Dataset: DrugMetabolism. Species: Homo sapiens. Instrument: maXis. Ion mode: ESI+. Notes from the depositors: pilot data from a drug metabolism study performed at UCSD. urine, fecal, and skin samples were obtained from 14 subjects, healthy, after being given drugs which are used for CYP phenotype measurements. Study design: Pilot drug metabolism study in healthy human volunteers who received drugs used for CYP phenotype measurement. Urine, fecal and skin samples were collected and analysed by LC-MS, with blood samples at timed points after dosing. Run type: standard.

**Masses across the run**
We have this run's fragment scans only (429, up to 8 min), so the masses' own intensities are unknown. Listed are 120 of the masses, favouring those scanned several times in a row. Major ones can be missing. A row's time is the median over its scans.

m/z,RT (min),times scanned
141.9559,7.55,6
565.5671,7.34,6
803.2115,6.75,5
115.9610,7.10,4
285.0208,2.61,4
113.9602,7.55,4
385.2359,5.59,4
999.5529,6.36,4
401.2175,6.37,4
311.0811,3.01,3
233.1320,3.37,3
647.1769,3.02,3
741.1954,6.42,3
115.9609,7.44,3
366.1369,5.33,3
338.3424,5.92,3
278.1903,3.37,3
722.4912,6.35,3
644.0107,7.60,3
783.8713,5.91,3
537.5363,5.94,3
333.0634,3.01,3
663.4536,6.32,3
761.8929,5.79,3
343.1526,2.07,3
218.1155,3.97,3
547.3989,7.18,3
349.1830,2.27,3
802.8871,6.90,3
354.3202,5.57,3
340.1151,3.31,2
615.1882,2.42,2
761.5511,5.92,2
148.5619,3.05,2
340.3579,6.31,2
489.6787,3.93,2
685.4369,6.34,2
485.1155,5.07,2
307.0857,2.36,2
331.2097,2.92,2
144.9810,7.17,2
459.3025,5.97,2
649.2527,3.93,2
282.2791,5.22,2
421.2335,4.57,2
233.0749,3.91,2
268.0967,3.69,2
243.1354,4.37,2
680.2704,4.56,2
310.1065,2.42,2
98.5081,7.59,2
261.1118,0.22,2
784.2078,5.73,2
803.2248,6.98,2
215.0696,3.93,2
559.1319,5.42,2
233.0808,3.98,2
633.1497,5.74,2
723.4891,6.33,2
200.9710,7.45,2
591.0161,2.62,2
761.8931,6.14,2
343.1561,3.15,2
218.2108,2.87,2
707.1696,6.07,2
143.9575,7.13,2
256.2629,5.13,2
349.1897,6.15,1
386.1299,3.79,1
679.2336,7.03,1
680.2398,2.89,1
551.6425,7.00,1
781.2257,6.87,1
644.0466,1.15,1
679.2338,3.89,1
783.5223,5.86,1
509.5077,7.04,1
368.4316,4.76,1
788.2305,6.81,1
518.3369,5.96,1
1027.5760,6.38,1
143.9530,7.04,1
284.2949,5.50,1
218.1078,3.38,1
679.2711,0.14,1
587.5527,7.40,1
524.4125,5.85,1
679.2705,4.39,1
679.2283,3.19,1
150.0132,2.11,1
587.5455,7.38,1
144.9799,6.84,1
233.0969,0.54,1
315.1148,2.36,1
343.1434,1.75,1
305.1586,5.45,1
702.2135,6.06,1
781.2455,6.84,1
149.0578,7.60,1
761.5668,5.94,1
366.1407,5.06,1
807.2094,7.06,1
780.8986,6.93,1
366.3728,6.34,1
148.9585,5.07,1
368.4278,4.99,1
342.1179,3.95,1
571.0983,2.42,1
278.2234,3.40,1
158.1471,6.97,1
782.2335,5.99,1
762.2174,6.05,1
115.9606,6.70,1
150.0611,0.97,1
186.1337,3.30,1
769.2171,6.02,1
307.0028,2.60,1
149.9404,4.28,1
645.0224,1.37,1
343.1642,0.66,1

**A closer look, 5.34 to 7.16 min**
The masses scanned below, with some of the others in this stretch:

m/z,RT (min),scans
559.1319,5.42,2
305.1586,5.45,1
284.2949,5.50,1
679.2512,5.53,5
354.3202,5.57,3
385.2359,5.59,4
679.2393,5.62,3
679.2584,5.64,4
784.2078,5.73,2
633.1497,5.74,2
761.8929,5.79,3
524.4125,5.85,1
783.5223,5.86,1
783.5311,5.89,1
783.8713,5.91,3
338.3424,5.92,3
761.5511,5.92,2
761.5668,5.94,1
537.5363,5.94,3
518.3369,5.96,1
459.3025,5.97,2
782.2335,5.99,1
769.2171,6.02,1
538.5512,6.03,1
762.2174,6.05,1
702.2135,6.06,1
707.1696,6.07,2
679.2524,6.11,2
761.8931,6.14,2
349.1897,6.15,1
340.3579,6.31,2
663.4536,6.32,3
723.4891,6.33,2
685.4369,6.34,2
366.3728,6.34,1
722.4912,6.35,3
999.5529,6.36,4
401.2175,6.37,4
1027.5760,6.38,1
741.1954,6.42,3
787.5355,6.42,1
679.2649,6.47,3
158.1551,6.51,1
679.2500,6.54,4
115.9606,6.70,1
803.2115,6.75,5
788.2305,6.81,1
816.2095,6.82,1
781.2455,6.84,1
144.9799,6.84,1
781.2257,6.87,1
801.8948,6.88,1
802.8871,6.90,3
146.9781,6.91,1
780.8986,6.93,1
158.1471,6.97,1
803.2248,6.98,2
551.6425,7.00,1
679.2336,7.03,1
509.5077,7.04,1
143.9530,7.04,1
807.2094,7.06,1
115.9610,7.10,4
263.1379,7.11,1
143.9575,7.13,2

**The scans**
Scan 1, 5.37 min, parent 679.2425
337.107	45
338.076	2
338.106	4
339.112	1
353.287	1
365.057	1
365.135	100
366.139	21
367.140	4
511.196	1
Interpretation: Tentative formulas, best first: C29H43O18+ 0.38. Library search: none.

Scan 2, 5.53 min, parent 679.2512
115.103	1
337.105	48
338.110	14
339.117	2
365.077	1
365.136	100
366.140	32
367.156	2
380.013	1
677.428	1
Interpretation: Tentative formulas, best first: C40H39O10+ 0.14. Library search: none.

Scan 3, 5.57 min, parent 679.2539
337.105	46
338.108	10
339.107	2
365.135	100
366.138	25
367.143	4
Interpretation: Tentative formulas, best first: C40H39O10+ 0.17. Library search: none.

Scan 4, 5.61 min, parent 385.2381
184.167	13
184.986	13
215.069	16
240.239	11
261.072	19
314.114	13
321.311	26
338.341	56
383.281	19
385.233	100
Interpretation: The ion is C22H34NaO4+. This ion alone may not settle the call.

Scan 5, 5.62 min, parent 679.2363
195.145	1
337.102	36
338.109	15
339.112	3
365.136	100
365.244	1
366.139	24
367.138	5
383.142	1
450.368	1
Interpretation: Tentative formulas, best first: C34H40NaO13+ 0.15. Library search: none.

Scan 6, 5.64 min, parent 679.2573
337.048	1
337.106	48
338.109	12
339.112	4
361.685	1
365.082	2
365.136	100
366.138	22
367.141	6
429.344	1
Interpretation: Tentative formulas, best first: C33H43O15+ 0.46; C31H44NaO15+ 0.13. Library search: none.

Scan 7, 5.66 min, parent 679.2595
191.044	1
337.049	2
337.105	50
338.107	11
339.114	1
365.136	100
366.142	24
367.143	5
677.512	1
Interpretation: Tentative formulas, best first: C33H43O15+ 0.50. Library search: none.

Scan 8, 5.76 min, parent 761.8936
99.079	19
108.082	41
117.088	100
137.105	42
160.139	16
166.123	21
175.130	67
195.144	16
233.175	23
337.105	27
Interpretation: Small ions: 166.123 C10H16NO+, 108.082 C7H10N+. No confident formula. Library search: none.

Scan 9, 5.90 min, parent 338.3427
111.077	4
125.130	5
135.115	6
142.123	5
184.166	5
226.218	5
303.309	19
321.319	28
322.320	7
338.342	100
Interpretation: Best ion formula, uncertain: C22H44NO+.

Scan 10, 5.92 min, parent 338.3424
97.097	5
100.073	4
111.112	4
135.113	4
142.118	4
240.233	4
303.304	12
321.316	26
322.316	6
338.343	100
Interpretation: The ion is C22H44NO+. This scan alone may not settle the call.

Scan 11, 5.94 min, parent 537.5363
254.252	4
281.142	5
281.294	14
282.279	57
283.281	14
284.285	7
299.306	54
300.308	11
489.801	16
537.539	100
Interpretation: Best ion formula, uncertain: C34H69N2O2+. (p = 0.54). Likely class: Fatty Acyls.
Structure candidates for C34H68N2O2 [M+H]+, most likely first:
N-[2-(hexadecanoylamino)ethyl]hexadecanamide, CCCCCCCCCCCCCCCC(=O)NCCNC(=O)CCCCCCCCCCCCCCC (0.23)
other (0.77)
Assigned peaks:
m/z 281.294 C18H37N2+
m/z 282.279 C18H36NO+
m/z 299.306 C18H39N2O+
m/z 537.539 C34H69N2O2+ precursor

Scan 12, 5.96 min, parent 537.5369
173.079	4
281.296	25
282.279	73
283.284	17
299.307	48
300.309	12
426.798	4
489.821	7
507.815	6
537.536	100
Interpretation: [M+H]+ of C34H68N2O2; a weak lead is N-[2-(hexadecanoylamino)ethyl]hexadecanamide, CCCCCCCCCCCCCCCC(=O)NCCNC(=O)CCCCCCCCCCCCCCC or something close to it. (p = 0.64). Likely class: Fatty Acyls.
Assigned peaks:
m/z 281.296 C18H37N2+
m/z 282.279 C18H36NO+
m/z 299.307 C18H39N2O+
m/z 537.536 C34H69N2O2+ precursor

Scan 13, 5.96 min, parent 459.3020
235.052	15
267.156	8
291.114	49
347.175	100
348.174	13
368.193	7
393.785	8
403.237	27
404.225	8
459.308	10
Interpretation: C28H44O3P+; most likely C28H43O3P as [M+H]+. No structure assigned. (p = 0.89). Likely class: Benzene and substituted derivatives. This scan alone may not settle the call.
Structure candidates for C28H43O3P [M+H]+, most likely first:
bis(2,4-ditert-butylphenyl) hydrogen phosphite, CC(C)(C)c1ccc(OP(O)Oc2ccc(C(C)(C)C)cc2C(C)(C)C)c(C(C)(C)C)c1 (0.48)
bis(2,6-ditert-butylphenyl) hydrogen phosphite, CC(C)(C)c1cccc(C(C)(C)C)c1OP(O)Oc1c(C(C)(C)C)cccc1C(C)(C)C (0.03)
other (0.49)
Assigned peaks:
m/z 291.114 C16H20O3P+
m/z 347.175 C20H28O3P+
m/z 403.237 C24H36O3P+ loss of C4H8

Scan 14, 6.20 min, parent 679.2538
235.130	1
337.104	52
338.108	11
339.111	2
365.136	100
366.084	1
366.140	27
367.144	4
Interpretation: Tentative formulas, best first: C28H43N2O17+ 0.09. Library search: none.

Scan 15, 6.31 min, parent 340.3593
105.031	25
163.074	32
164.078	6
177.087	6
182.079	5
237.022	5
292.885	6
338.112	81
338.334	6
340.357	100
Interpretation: Best ion formula, uncertain: C22H46NO+. This scan alone may not settle the call. Some main peaks are unassigned, so the spectrum may be mixed.

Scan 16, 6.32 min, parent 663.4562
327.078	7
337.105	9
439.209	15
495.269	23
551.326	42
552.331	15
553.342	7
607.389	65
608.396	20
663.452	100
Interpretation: Tentatively Tris(2,4-di-tert-butylphenyl)phosphate, CC(C)(C)c1ccc(OP(=O)(Oc2ccc(C(C)(C)C)cc2C(C)(C)C)Oc2ccc(C(C)(C)C)cc2C(C)(C)C)c(C(C)(C)C)c1 (C42H63O4P, [M+H]+). (p = 0.53). Likely class: Organic phosphoric acids and derivatives.
Structure candidates for C42H63O4P [M+H]+, most likely first:
Tris(2,4-di-tert-butylphenyl)phosphate, CC(C)(C)c1ccc(OP(=O)(Oc2ccc(C(C)(C)C)cc2C(C)(C)C)Oc2ccc(C(C)(C)C)cc2C(C)(C)C)c(C(C)(C)C)c1 (0.53)
tris(2,6-ditert-butylphenyl) phosphate, CC(C)(C)c1cccc(C(C)(C)C)c1OP(=O)(Oc1c(C(C)(C)C)cccc1C(C)(C)C)Oc1c(C(C)(C)C)cccc1C(C)(C)C (0.04)
other (0.43)
Assigned peaks:
m/z 551.326 C34H48O4P+
m/z 553.342 C34H50O4P+
m/z 607.389 C38H56O4P+ loss of C4H8
m/z 663.452 C42H64O4P+ precursor

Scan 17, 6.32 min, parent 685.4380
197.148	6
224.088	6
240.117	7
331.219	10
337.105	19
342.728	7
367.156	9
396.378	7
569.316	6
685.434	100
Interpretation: Elutes with scan 16, and the two masses fit one molecule, C42H63O4P, as [M+H]+ there and [M+Na]+ here. That would make the ion C42H63NaO4P+.

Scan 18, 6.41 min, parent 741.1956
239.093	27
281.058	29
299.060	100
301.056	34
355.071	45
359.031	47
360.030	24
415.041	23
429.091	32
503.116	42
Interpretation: Likely siloxane background ion. This scan alone may not settle the call. (p = 0.93)

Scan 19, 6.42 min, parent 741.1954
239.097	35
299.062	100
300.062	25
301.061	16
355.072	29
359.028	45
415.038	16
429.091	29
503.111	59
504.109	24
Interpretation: Likely siloxane background ion. (p = 0.95)

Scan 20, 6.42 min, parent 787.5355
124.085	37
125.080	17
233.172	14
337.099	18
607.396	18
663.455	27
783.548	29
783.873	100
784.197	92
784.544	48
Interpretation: Best ion formula, uncertain: C42H77NO10P+. What was isolated is the M+1 isotope of that ion.

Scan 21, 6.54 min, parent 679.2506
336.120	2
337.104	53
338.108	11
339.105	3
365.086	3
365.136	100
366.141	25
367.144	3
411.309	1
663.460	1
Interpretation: Tentative formulas, best first: C40H39O10+ 0.16. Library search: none.

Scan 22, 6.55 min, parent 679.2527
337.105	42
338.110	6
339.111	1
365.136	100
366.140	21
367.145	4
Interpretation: Tentative formulas, best first: C40H39O10+ 0.20. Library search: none.

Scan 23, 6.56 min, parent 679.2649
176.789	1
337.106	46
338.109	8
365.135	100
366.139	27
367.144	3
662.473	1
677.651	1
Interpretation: Tentative formulas, best first: C33H43O15+ 0.08. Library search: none.

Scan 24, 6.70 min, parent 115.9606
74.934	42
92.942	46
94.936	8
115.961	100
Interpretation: Likely inorganic or metal-containing ion. This scan alone may not settle the call. (p = 0.78)

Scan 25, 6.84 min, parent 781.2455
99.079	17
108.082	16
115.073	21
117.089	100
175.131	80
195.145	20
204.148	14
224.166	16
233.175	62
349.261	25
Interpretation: Small ions: 108.082 C7H10N+. No confident formula. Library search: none.

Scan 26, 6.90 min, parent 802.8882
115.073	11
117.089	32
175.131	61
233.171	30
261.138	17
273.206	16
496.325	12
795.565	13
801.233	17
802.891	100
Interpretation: No confident formula. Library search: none.

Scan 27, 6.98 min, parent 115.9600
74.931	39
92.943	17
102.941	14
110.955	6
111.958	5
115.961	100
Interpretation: Likely inorganic or metal-containing ion. (p = 0.80)

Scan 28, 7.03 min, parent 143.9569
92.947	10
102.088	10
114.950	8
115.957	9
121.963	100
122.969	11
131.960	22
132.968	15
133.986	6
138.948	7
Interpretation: Likely inorganic or metal-containing ion. This scan alone may not settle the call. (p = 0.74)

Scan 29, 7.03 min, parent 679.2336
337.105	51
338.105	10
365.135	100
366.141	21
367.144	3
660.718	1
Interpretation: Tentative formulas, best first: C43H35O8+ 0.12. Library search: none.

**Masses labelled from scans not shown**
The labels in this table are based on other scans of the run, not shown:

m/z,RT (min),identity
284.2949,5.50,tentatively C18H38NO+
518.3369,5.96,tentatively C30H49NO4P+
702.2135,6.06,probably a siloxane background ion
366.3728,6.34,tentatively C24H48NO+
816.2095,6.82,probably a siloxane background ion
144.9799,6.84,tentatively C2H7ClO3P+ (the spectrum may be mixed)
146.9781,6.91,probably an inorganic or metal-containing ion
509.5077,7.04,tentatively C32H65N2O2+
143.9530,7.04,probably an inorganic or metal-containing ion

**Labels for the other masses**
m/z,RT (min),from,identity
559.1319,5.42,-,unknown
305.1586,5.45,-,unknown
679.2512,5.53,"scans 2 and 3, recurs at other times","unknown (perhaps background, or a peak's tail)"
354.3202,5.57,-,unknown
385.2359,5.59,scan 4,probably C22H34NaO4+
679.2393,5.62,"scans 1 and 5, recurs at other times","unknown (perhaps background, or a peak's tail)"
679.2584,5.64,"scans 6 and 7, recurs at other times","unknown (perhaps background, or a peak's tail)"
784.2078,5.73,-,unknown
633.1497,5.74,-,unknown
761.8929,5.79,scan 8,unknown
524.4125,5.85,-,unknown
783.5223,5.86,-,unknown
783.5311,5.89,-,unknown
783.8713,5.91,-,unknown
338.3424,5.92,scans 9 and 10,tentatively C22H44NO+
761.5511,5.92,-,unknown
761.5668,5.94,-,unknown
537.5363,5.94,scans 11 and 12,"tentatively N-[2-(hexadecanoylamino)ethyl]hexadecanamide or an isomer, C34H68N2O2 [M+H]+, usually a lab contaminant"
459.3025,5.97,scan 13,probably C28H43O3P [M+H]+
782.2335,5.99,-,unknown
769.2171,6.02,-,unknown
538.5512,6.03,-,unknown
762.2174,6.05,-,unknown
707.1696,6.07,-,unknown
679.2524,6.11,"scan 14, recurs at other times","unknown (perhaps background, or a peak's tail)"
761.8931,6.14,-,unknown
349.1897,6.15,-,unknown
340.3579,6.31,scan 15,tentatively C22H46NO+ (the spectrum may be mixed)
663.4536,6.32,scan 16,"tentatively Tris(2,4-di-tert-butylphenyl)phosphate, C42H63O4P [M+H]+, usually a lab contaminant"
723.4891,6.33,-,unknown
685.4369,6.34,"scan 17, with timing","probably [M+Na]+ of the molecule that gives 663.4536 (tentatively Tris(2,4-di-tert-butylphenyl)phosphate), usually a lab contaminant"
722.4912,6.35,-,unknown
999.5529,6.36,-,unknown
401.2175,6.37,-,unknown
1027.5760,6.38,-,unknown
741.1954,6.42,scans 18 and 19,probably a siloxane background ion
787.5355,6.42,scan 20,perhaps an isotope peak of C42H77NO10P+
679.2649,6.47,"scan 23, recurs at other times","unknown (perhaps background, or a peak's tail)"
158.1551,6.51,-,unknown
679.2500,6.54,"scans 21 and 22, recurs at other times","unknown (perhaps background, or a peak's tail)"
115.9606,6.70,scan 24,probably an inorganic or metal-containing ion
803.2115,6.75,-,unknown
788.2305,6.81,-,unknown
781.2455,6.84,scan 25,unknown
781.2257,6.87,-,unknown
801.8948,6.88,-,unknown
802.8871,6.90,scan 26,unknown
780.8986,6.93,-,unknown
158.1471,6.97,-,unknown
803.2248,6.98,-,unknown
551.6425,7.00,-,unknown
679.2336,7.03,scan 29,unknown
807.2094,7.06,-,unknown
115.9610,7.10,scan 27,probably an inorganic or metal-containing ion
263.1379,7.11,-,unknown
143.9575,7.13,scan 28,probably an inorganic or metal-containing ion

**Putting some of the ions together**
- At 6.32 min, 2 masses probably come from one molecule, tentatively Tris(2,4-di-tert-butylphenyl)phosphate (C42H63O4P), usually a lab contaminant: 663.4536 [M+H]+ and 685.4369 [M+Na]+.